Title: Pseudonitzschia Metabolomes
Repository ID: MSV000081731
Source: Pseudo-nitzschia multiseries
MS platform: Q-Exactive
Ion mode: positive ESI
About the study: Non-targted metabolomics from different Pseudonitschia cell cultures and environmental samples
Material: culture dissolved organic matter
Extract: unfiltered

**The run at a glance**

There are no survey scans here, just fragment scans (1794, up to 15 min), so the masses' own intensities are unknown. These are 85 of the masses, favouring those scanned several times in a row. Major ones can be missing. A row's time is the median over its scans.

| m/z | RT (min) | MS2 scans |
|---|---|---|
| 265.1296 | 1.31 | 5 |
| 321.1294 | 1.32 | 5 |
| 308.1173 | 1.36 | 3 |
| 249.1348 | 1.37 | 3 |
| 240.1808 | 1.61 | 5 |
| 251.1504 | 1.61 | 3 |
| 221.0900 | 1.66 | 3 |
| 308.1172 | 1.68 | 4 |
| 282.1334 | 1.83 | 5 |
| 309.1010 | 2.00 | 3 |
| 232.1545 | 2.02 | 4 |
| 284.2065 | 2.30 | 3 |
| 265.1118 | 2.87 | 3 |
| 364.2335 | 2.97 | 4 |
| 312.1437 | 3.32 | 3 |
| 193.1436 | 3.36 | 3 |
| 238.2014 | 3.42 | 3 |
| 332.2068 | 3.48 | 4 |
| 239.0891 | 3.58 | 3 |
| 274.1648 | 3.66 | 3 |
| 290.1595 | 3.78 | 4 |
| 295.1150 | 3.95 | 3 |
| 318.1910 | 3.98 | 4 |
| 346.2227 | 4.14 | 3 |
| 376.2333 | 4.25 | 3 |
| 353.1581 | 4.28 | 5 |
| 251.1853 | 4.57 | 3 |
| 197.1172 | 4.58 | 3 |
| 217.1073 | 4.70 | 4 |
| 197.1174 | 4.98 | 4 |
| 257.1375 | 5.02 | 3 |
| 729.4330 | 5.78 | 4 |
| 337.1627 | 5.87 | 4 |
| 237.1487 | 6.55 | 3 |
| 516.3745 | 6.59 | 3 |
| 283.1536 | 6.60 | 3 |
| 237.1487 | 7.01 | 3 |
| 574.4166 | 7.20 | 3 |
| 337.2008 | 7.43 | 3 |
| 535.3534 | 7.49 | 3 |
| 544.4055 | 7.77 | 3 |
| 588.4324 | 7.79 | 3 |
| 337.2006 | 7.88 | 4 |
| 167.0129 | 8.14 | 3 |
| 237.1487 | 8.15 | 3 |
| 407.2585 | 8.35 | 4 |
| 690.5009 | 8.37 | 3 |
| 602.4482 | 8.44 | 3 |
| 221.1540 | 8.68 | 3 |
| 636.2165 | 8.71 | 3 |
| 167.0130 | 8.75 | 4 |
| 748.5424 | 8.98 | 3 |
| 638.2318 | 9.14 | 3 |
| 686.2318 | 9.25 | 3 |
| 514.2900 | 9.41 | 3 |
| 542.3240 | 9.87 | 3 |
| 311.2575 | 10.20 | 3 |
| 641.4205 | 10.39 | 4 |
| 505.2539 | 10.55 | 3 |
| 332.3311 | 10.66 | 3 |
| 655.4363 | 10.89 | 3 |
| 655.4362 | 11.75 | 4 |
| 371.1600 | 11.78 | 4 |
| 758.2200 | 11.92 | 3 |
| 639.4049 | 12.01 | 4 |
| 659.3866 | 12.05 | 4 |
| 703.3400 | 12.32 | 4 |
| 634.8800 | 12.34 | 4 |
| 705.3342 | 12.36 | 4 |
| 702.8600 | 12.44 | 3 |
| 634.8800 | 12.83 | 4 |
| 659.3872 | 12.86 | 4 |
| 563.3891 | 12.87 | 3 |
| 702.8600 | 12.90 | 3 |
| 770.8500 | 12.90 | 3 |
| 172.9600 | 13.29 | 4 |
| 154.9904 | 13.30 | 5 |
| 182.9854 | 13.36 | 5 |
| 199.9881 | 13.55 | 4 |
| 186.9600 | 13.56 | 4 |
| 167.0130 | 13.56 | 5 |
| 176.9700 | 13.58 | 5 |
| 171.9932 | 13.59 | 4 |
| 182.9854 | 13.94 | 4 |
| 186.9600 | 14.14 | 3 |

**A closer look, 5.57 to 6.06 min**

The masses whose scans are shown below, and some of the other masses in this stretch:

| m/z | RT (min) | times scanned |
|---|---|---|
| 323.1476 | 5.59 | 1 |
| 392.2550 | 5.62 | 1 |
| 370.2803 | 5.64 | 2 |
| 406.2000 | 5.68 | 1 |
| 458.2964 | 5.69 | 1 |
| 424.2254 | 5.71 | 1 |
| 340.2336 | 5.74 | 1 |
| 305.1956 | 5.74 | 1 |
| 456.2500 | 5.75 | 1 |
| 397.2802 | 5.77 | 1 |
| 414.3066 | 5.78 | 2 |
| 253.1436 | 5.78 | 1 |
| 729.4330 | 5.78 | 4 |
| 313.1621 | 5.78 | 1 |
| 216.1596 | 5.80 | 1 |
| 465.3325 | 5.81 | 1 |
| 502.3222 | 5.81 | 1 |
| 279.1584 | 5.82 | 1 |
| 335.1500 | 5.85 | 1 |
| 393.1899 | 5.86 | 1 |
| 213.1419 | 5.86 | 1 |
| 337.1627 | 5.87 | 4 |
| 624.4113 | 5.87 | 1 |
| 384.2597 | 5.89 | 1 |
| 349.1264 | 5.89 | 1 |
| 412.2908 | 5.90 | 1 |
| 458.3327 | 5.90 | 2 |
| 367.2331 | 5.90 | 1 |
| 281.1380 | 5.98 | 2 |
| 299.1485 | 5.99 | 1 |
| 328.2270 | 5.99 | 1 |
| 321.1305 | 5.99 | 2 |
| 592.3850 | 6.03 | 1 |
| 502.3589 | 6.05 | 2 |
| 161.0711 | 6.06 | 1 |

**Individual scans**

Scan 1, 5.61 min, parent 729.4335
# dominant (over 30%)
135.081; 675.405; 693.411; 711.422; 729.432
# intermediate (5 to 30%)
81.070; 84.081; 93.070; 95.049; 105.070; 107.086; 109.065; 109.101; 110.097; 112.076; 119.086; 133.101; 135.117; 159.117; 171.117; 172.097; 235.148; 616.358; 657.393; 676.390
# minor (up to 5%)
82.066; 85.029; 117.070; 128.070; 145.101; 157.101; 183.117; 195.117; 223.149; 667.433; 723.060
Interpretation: C40H61N2O10+; most likely C40H60N2O10 as [M+H]+. No structure assigned.
Peak formulas, by exact mass:
- m/z 81.070 C6H9+
- m/z 84.081 C5H10N+
- m/z 93.070 C7H9+
- m/z 95.049 C6H7O+
- m/z 105.070 C8H9+
- m/z 107.086 C8H11+
- m/z 109.065 C7H9O+
- m/z 109.101 C8H13+
- m/z 110.097 C7H12N+
- m/z 112.076 C6H10NO+
- m/z 117.070 C9H9+
- m/z 119.086 C9H11+
- m/z 133.101 C10H13+
- m/z 135.081 C9H11O+
- m/z 135.117 C10H15+
- m/z 145.101 C11H13+
- m/z 157.101 C12H13+
- m/z 159.117 C12H15+
- m/z 171.117 C13H15+
- m/z 172.097 C8H14NO3+
- m/z 183.117 C14H15+
- m/z 195.117 C15H15+
- m/z 235.148 C18H19+
- m/z 657.393 C40H53N2O6+
- m/z 667.433 C39H59N2O7+ loss of CH2O3
- m/z 693.411 C40H57N2O8+ loss of 2 H2O
- m/z 711.422 C40H59N2O9+ loss of H2O
- m/z 729.432 precursor

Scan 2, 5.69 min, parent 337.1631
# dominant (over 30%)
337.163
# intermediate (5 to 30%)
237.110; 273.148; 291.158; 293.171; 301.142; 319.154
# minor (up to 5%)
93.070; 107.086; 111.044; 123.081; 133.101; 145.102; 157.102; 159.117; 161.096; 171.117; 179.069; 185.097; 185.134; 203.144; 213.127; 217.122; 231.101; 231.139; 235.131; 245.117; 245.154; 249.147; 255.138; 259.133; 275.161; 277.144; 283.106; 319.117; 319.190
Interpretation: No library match. Formula: undetermined. Losses from the precursor: H2O to 319.154, 2 H2O to 301.142, CH2O2 to 291.158, CH2O2 + H2O to 273.148. By mass alone: 171.117 C13H15+, 159.117 C12H15+, 145.102 C11H13+, 133.101 C10H13+, 123.081 C8H11O+, 111.044 C6H7O2+, 107.086 C8H11+, 93.070 C7H9+.

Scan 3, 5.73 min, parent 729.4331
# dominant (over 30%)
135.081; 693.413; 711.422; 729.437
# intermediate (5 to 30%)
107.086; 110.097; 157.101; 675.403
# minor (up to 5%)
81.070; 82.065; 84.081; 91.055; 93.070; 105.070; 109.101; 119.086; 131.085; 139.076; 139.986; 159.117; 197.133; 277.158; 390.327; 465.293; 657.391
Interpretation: C40H61N2O10+; most likely C40H60N2O10 as [M+H]+. No structure assigned.
Peak formulas, by exact mass:
- m/z 81.070 C6H9+
- m/z 93.070 C7H9+
- m/z 105.070 C8H9+
- m/z 107.086 C8H11+
- m/z 109.101 C8H13+
- m/z 110.097 C7H12N+
- m/z 135.081 C9H11O+
- m/z 157.101 C12H13+
- m/z 657.391 C40H53N2O6+
- m/z 675.403 C40H55N2O7+ loss of 3 H2O
- m/z 693.413 C40H57N2O8+ loss of 2 H2O
- m/z 711.422 C40H59N2O9+ loss of H2O
- m/z 729.437 precursor

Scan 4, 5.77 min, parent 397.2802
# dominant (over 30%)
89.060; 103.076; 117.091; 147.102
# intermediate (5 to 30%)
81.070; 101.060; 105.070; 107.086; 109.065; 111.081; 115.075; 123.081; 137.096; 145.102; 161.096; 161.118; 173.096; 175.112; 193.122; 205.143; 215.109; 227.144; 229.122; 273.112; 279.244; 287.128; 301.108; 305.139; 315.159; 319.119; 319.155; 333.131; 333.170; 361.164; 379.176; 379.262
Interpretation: C19H41O8+; most likely C19H40O8 as [M+H]+. No structure assigned.
Peak formulas, by exact mass:
- m/z 81.070 C6H9+
- m/z 89.060 C4H9O2+
- m/z 101.060 C5H9O2+
- m/z 103.076 C5H11O2+
- m/z 105.070 C8H9+
- m/z 107.086 C8H11+
- m/z 109.065 C7H9O+
- m/z 111.081 C7H11O+
- m/z 115.075 C6H11O2+
- m/z 117.091 C6H13O2+
- m/z 123.081 C8H11O+
- m/z 137.096 C9H13O+
- m/z 145.102 C11H13+
- m/z 147.102 C7H15O3+
- m/z 161.096 C11H13O+
- m/z 161.118 C8H17O3+
- m/z 173.096 C12H13O+
- m/z 175.112 C12H15O+
- m/z 193.122 C12H17O2+
- m/z 205.143 C10H21O4+

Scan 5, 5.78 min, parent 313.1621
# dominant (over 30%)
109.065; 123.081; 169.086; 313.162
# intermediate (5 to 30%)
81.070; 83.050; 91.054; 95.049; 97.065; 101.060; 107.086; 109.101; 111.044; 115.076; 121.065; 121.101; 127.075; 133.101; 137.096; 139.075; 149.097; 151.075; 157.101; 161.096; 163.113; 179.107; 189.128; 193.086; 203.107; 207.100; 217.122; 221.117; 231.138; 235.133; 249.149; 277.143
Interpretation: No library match. Formula: undetermined. By mass alone: 157.101 C12H13+, 133.101 C10H13+, 127.075 C7H11O2+, 123.081 C8H11O+, 121.101 C9H13+, 121.065 C8H9O+, 115.076 C6H11O2+, 111.044 C6H7O2+, 109.101 C8H13+, 107.086 C8H11+, 101.060 C5H9O2+, 97.065 C6H9O+, 95.049 C6H7O+, 91.054 C7H7+, 83.050 C5H7O+, 81.070 C6H9+. Possible markers: 91.054 (benzyl or tropylium).

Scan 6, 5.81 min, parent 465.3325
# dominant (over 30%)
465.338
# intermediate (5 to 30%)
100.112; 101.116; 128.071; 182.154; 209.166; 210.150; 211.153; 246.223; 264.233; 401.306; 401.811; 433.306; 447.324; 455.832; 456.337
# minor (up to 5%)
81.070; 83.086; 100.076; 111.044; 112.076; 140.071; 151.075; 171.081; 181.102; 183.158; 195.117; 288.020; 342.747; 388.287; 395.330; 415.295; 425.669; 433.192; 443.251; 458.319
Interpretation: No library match. Formula: undetermined. Losses from the precursor: H2O to 447.324, CH4O to 433.306. By mass alone: 140.071 C7H10NO2+, 128.071 C6H10NO2+, 112.076 C6H10NO+, 111.044 C6H7O2+, 100.112 C6H14N+, 100.076 C5H10NO+, 83.086 C6H11+, 81.070 C6H9+.

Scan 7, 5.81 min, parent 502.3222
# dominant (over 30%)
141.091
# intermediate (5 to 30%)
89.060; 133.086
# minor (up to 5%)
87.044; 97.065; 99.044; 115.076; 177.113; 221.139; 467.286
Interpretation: C22H48NO11+; most likely C22H44O11 as [M+NH4]+. No structure assigned.
Peak formulas, by exact mass:
- m/z 89.060 C4H9O2+
- m/z 99.044 C5H7O2+
- m/z 133.086 C6H13O3+
- m/z 141.091 C8H13O2+

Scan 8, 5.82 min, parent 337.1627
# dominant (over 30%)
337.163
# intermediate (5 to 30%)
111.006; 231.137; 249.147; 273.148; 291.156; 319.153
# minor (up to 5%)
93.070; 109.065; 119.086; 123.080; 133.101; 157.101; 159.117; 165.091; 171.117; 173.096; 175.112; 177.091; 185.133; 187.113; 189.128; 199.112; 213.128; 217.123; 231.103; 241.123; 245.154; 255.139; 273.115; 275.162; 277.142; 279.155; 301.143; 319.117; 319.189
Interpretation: C16H26NaO6+; most likely C16H26O6 as [M+Na]+. No structure assigned. A better scan would help confirm this.
Peak formulas, by exact mass:
- m/z 93.070 C7H9+
- m/z 109.065 C7H9O+
- m/z 111.006 C3H4NaO3+
- m/z 119.086 C9H11+
- m/z 123.080 C8H11O+
- m/z 133.101 C10H13+
- m/z 157.101 C12H13+
- m/z 159.117 C12H15+
- m/z 165.091 C10H13O2+
- m/z 171.117 C13H15+
- m/z 173.096 C12H13O+
- m/z 175.112 C12H15O+
- m/z 177.091 C11H13O2+
- m/z 185.133 C14H17+
- m/z 187.113 C13H15O+
- m/z 189.128 C13H17O+
- m/z 199.112 C14H15O+
- m/z 213.128 C15H17O+
- m/z 217.123 C14H17O2+
- m/z 231.103 C14H15O3+
- m/z 241.123 C16H17O2+
- m/z 245.154 C16H21O2+
- m/z 249.147 C13H22NaO3+ loss of C3H4O3
- m/z 275.162 C15H24NaO3+ loss of CH2O3
- m/z 277.142 C14H22NaO4+ loss of C2H4O2
- m/z 291.156 C15H24NaO4+ loss of CH2O2
- m/z 319.153 C16H24NaO5+ loss of H2O
- m/z 337.163 precursor

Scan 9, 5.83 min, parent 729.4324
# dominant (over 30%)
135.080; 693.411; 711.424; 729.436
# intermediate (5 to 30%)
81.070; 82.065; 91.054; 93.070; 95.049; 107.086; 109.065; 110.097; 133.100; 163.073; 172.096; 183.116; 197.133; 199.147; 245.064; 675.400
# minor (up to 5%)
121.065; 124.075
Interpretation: C40H61N2O10+; most likely C40H60N2O10 as [M+H]+. No structure assigned. A better scan would help confirm this.
Peak formulas, by exact mass:
- m/z 81.070 C6H9+
- m/z 82.065 C5H8N+
- m/z 91.054 C7H7+
- m/z 93.070 C7H9+
- m/z 95.049 C6H7O+
- m/z 107.086 C8H11+
- m/z 109.065 C7H9O+
- m/z 110.097 C7H12N+
- m/z 121.065 C8H9O+
- m/z 124.075 C7H10NO+
- m/z 135.080 C9H11O+
- m/z 172.096 C8H14NO3+
- m/z 197.133 C15H17+
- m/z 675.400 C40H55N2O7+ loss of 3 H2O
- m/z 693.411 C40H57N2O8+ loss of 2 H2O
- m/z 711.424 C40H59N2O9+ loss of H2O
- m/z 729.436 precursor

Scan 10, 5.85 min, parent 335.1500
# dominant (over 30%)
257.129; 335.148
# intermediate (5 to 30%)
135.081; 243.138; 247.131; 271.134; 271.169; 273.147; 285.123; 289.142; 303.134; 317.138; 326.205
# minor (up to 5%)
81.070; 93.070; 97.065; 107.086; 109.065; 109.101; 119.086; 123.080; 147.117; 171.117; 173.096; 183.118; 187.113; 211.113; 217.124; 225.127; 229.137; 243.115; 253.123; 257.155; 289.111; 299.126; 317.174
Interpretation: Likely metal adduct ion.

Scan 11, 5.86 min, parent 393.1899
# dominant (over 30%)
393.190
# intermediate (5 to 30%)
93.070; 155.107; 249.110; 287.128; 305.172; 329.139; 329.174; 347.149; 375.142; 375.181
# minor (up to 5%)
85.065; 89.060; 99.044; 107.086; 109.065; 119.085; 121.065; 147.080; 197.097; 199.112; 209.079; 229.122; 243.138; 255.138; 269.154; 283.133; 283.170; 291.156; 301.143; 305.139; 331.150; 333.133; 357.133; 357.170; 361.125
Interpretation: C21H29O7+; most likely C21H28O7 as [M+H]+. No structure assigned. A better scan would help confirm this.
Peak formulas, by exact mass:
- m/z 85.065 C5H9O+
- m/z 89.060 C4H9O2+
- m/z 93.070 C7H9+
- m/z 99.044 C5H7O2+
- m/z 107.086 C8H11+
- m/z 109.065 C7H9O+
- m/z 119.085 C9H11+
- m/z 121.065 C8H9O+
- m/z 147.080 C10H11O+
- m/z 155.107 C9H15O2+
- m/z 197.097 C14H13O+
- m/z 199.112 C14H15O+
- m/z 243.138 C16H19O2+
- m/z 255.138 C17H19O2+
- m/z 269.154 C18H21O2+
- m/z 283.133 C18H19O3+
- m/z 283.170 C19H23O2+
- m/z 287.128 C17H19O4+
- m/z 301.143 C18H21O4+ loss of C3H8O3
- m/z 305.139 C17H21O5+ loss of C4H8O2
- m/z 329.139 C19H21O5+
- m/z 329.174 C20H25O4+ loss of CH2O2 + H2O
- m/z 333.133 C18H21O6+ loss of C3H8O
- m/z 347.149 C19H23O6+ loss of C2H6O
- m/z 357.170 C21H25O5+ loss of 2 H2O
- m/z 375.181 C21H27O6+ loss of H2O
- m/z 393.190 precursor

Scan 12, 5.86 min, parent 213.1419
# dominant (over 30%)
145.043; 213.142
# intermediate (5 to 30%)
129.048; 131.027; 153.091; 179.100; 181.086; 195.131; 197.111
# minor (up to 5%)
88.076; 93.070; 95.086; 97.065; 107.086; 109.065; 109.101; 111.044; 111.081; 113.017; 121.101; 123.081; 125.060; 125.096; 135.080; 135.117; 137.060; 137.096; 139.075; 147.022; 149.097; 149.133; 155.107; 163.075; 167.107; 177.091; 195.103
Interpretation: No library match. Formula: undetermined. Losses from the precursor: H2O to 195.131. By mass alone: 149.133 C11H17+, 121.101 C9H13+, 109.101 C8H13+, 107.086 C8H11+, 95.086 C7H11+, 93.070 C7H9+.

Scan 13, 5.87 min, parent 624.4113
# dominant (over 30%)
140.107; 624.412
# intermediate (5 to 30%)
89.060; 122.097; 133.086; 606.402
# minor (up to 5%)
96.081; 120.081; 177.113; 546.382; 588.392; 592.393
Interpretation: Precursor ion composition C34H58NO9+; no structure assigned.
Peak formulas, by exact mass:
- m/z 122.097 C8H12N+
- m/z 140.107 C8H14NO+
- m/z 606.402 C34H56NO8+ loss of H2O
- m/z 624.412 precursor

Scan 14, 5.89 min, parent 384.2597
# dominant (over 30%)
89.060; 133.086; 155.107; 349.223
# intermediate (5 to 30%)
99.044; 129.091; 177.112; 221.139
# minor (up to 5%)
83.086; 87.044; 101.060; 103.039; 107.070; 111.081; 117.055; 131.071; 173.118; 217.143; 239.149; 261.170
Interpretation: C17H38NO8+; most likely C17H34O8 as [M+NH4]+. No structure assigned.
Peak formulas, by exact mass:
- m/z 83.086 C6H11+
- m/z 89.060 C4H9O2+
- m/z 99.044 C5H7O2+
- m/z 129.091 C7H13O2+
- m/z 133.086 C6H13O3+
- m/z 155.107 C9H15O2+
- m/z 177.112 C8H17O4+
- m/z 221.139 C10H21O5+
- m/z 349.223 C17H33O7+ loss of H2O + NH3

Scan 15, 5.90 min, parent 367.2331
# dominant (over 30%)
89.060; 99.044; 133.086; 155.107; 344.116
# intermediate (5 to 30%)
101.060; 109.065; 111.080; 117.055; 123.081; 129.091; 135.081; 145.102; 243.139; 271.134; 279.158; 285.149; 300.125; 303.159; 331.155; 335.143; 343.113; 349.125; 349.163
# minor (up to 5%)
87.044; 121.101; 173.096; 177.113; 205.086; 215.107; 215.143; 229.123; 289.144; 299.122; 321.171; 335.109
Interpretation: Elutes with scan 14, and the two masses fit one molecule, C17H34O8, as [M+NH4]+ there and [M+H]+ here. The ion is then C17H35O8+.
Peak formulas, by exact mass:
- m/z 87.044 C4H7O2+
- m/z 89.060 C4H9O2+
- m/z 99.044 C5H7O2+
- m/z 101.060 C5H9O2+
- m/z 109.065 C7H9O+
- m/z 111.080 C7H11O+
- m/z 117.055 C5H9O3+
- m/z 121.101 C9H13+
- m/z 123.081 C8H11O+
- m/z 129.091 C7H13O2+
- m/z 133.086 C6H13O3+
- m/z 135.081 C9H11O+
- m/z 145.102 C11H13+
- m/z 155.107 C9H15O2+
- m/z 173.096 C12H13O+
- m/z 177.113 C8H17O4+

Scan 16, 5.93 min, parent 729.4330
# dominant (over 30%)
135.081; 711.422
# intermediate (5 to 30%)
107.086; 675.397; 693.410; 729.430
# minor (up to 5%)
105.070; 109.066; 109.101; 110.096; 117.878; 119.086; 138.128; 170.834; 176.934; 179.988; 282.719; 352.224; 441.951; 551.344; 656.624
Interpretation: C40H61N2O10+; most likely C40H60N2O10 as [M+H]+. No structure assigned. A better scan would help confirm this.
Peak formulas, by exact mass:
- m/z 107.086 C8H11+
- m/z 110.096 C7H12N+
- m/z 135.081 C9H11O+
- m/z 138.128 C9H16N+
- m/z 675.397 C37H57NO10+•
- m/z 693.410 C40H57N2O8+ loss of 2 H2O
- m/z 711.422 C40H59N2O9+ loss of H2O
- m/z 729.430 precursor

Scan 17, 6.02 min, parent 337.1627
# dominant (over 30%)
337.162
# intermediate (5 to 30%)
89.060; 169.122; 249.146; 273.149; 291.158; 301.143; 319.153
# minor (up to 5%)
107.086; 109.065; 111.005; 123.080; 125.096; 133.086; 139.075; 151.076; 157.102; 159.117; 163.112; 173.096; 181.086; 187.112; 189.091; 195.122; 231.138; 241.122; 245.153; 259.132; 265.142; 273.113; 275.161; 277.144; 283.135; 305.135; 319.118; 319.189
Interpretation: C16H26NaO6+; most likely C16H26O6 as [M+Na]+. No structure assigned.
Peak formulas, by exact mass:
- m/z 89.060 C4H9O2+
- m/z 107.086 C8H11+
- m/z 109.065 C7H9O+
- m/z 111.005 C3H4NaO3+
- m/z 123.080 C8H11O+
- m/z 125.096 C8H13O+
- m/z 133.086 C6H13O3+
- m/z 139.075 C8H11O2+
- m/z 151.076 C9H11O2+
- m/z 157.102 C12H13+
- m/z 159.117 C12H15+
- m/z 163.112 C11H15O+
- m/z 169.122 C10H17O2+
- m/z 173.096 C12H13O+
- m/z 181.086 C10H13O3+
- m/z 187.112 C13H15O+
- m/z 195.122 C8H19O5+
- m/z 231.138 C15H19O2+
- m/z 241.122 C16H17O2+
- m/z 249.146 C13H22NaO3+ loss of C3H4O3
- m/z 259.132 C16H19O3+
- m/z 265.142 C13H22NaO4+ loss of C3H4O2
- m/z 275.161 C15H24NaO3+ loss of CH2O3
- m/z 277.144 C16H21O4+
- m/z 291.158 C15H24NaO4+ loss of CH2O2
- m/z 319.153 C16H24NaO5+ loss of H2O
- m/z 337.162 precursor

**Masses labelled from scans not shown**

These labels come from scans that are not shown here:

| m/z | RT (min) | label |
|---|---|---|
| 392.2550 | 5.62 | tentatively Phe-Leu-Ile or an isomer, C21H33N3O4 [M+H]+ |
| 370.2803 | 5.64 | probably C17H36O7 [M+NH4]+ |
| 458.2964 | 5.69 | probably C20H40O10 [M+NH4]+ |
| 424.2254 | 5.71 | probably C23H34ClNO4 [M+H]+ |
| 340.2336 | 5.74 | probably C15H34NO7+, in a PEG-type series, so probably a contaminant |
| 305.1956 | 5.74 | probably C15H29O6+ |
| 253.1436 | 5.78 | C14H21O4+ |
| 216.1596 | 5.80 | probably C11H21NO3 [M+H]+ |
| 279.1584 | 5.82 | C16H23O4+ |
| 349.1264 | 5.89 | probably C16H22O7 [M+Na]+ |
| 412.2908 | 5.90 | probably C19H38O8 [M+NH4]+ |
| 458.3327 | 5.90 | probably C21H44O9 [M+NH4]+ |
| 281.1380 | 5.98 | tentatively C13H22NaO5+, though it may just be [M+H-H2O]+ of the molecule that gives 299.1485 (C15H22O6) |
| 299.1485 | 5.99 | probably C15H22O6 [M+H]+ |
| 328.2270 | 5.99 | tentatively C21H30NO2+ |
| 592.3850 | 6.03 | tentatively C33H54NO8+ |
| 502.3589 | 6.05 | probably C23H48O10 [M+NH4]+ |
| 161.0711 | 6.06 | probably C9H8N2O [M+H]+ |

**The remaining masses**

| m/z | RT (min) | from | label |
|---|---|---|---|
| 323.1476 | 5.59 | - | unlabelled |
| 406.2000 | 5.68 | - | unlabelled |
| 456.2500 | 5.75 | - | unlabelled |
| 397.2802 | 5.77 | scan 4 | probably C19H40O8 [M+H]+ |
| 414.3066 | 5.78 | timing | probably [M+NH4]+ of the molecule that gives 397.2802 (C19H40O8) |
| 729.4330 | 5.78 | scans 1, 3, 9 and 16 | probably C40H60N2O10 [M+H]+ |
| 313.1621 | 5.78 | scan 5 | unlabelled |
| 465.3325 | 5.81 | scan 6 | unlabelled |
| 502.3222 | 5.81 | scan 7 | probably C22H44O11 [M+NH4]+ |
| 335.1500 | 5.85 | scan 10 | probably a metal adduct ion |
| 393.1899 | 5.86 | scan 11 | probably C21H28O7 [M+H]+ |
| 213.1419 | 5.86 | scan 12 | unlabelled |
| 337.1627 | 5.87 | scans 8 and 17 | probably C16H26O6 [M+Na]+ |
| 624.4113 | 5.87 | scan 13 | C34H58NO9+ |
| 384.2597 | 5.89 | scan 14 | probably C17H34O8 [M+NH4]+, in a PEG-type series, so probably a contaminant |
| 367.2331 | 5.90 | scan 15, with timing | probably [M+H]+ of the molecule that gives 384.2597 (C17H34O8), in a PEG-type series, so probably a contaminant |
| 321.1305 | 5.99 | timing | probably [M+Na]+ of the molecule that gives 299.1485 (C15H22O6) |

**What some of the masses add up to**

- At 5.77 min, 2 masses probably come from one molecule, C19H40O8: 397.2802 [M+H]+ and 414.3066 [M+NH4]+.
- At 5.89 min, 2 masses probably come from one molecule, C17H34O8, in a PEG-type series, so probably a contaminant: 384.2597 [M+NH4]+ and 367.2331 [M+H]+.
- At 5.99 min, 2 masses probably come from one molecule, C15H22O6: 299.1485 [M+H]+ and 321.1305 [M+Na]+.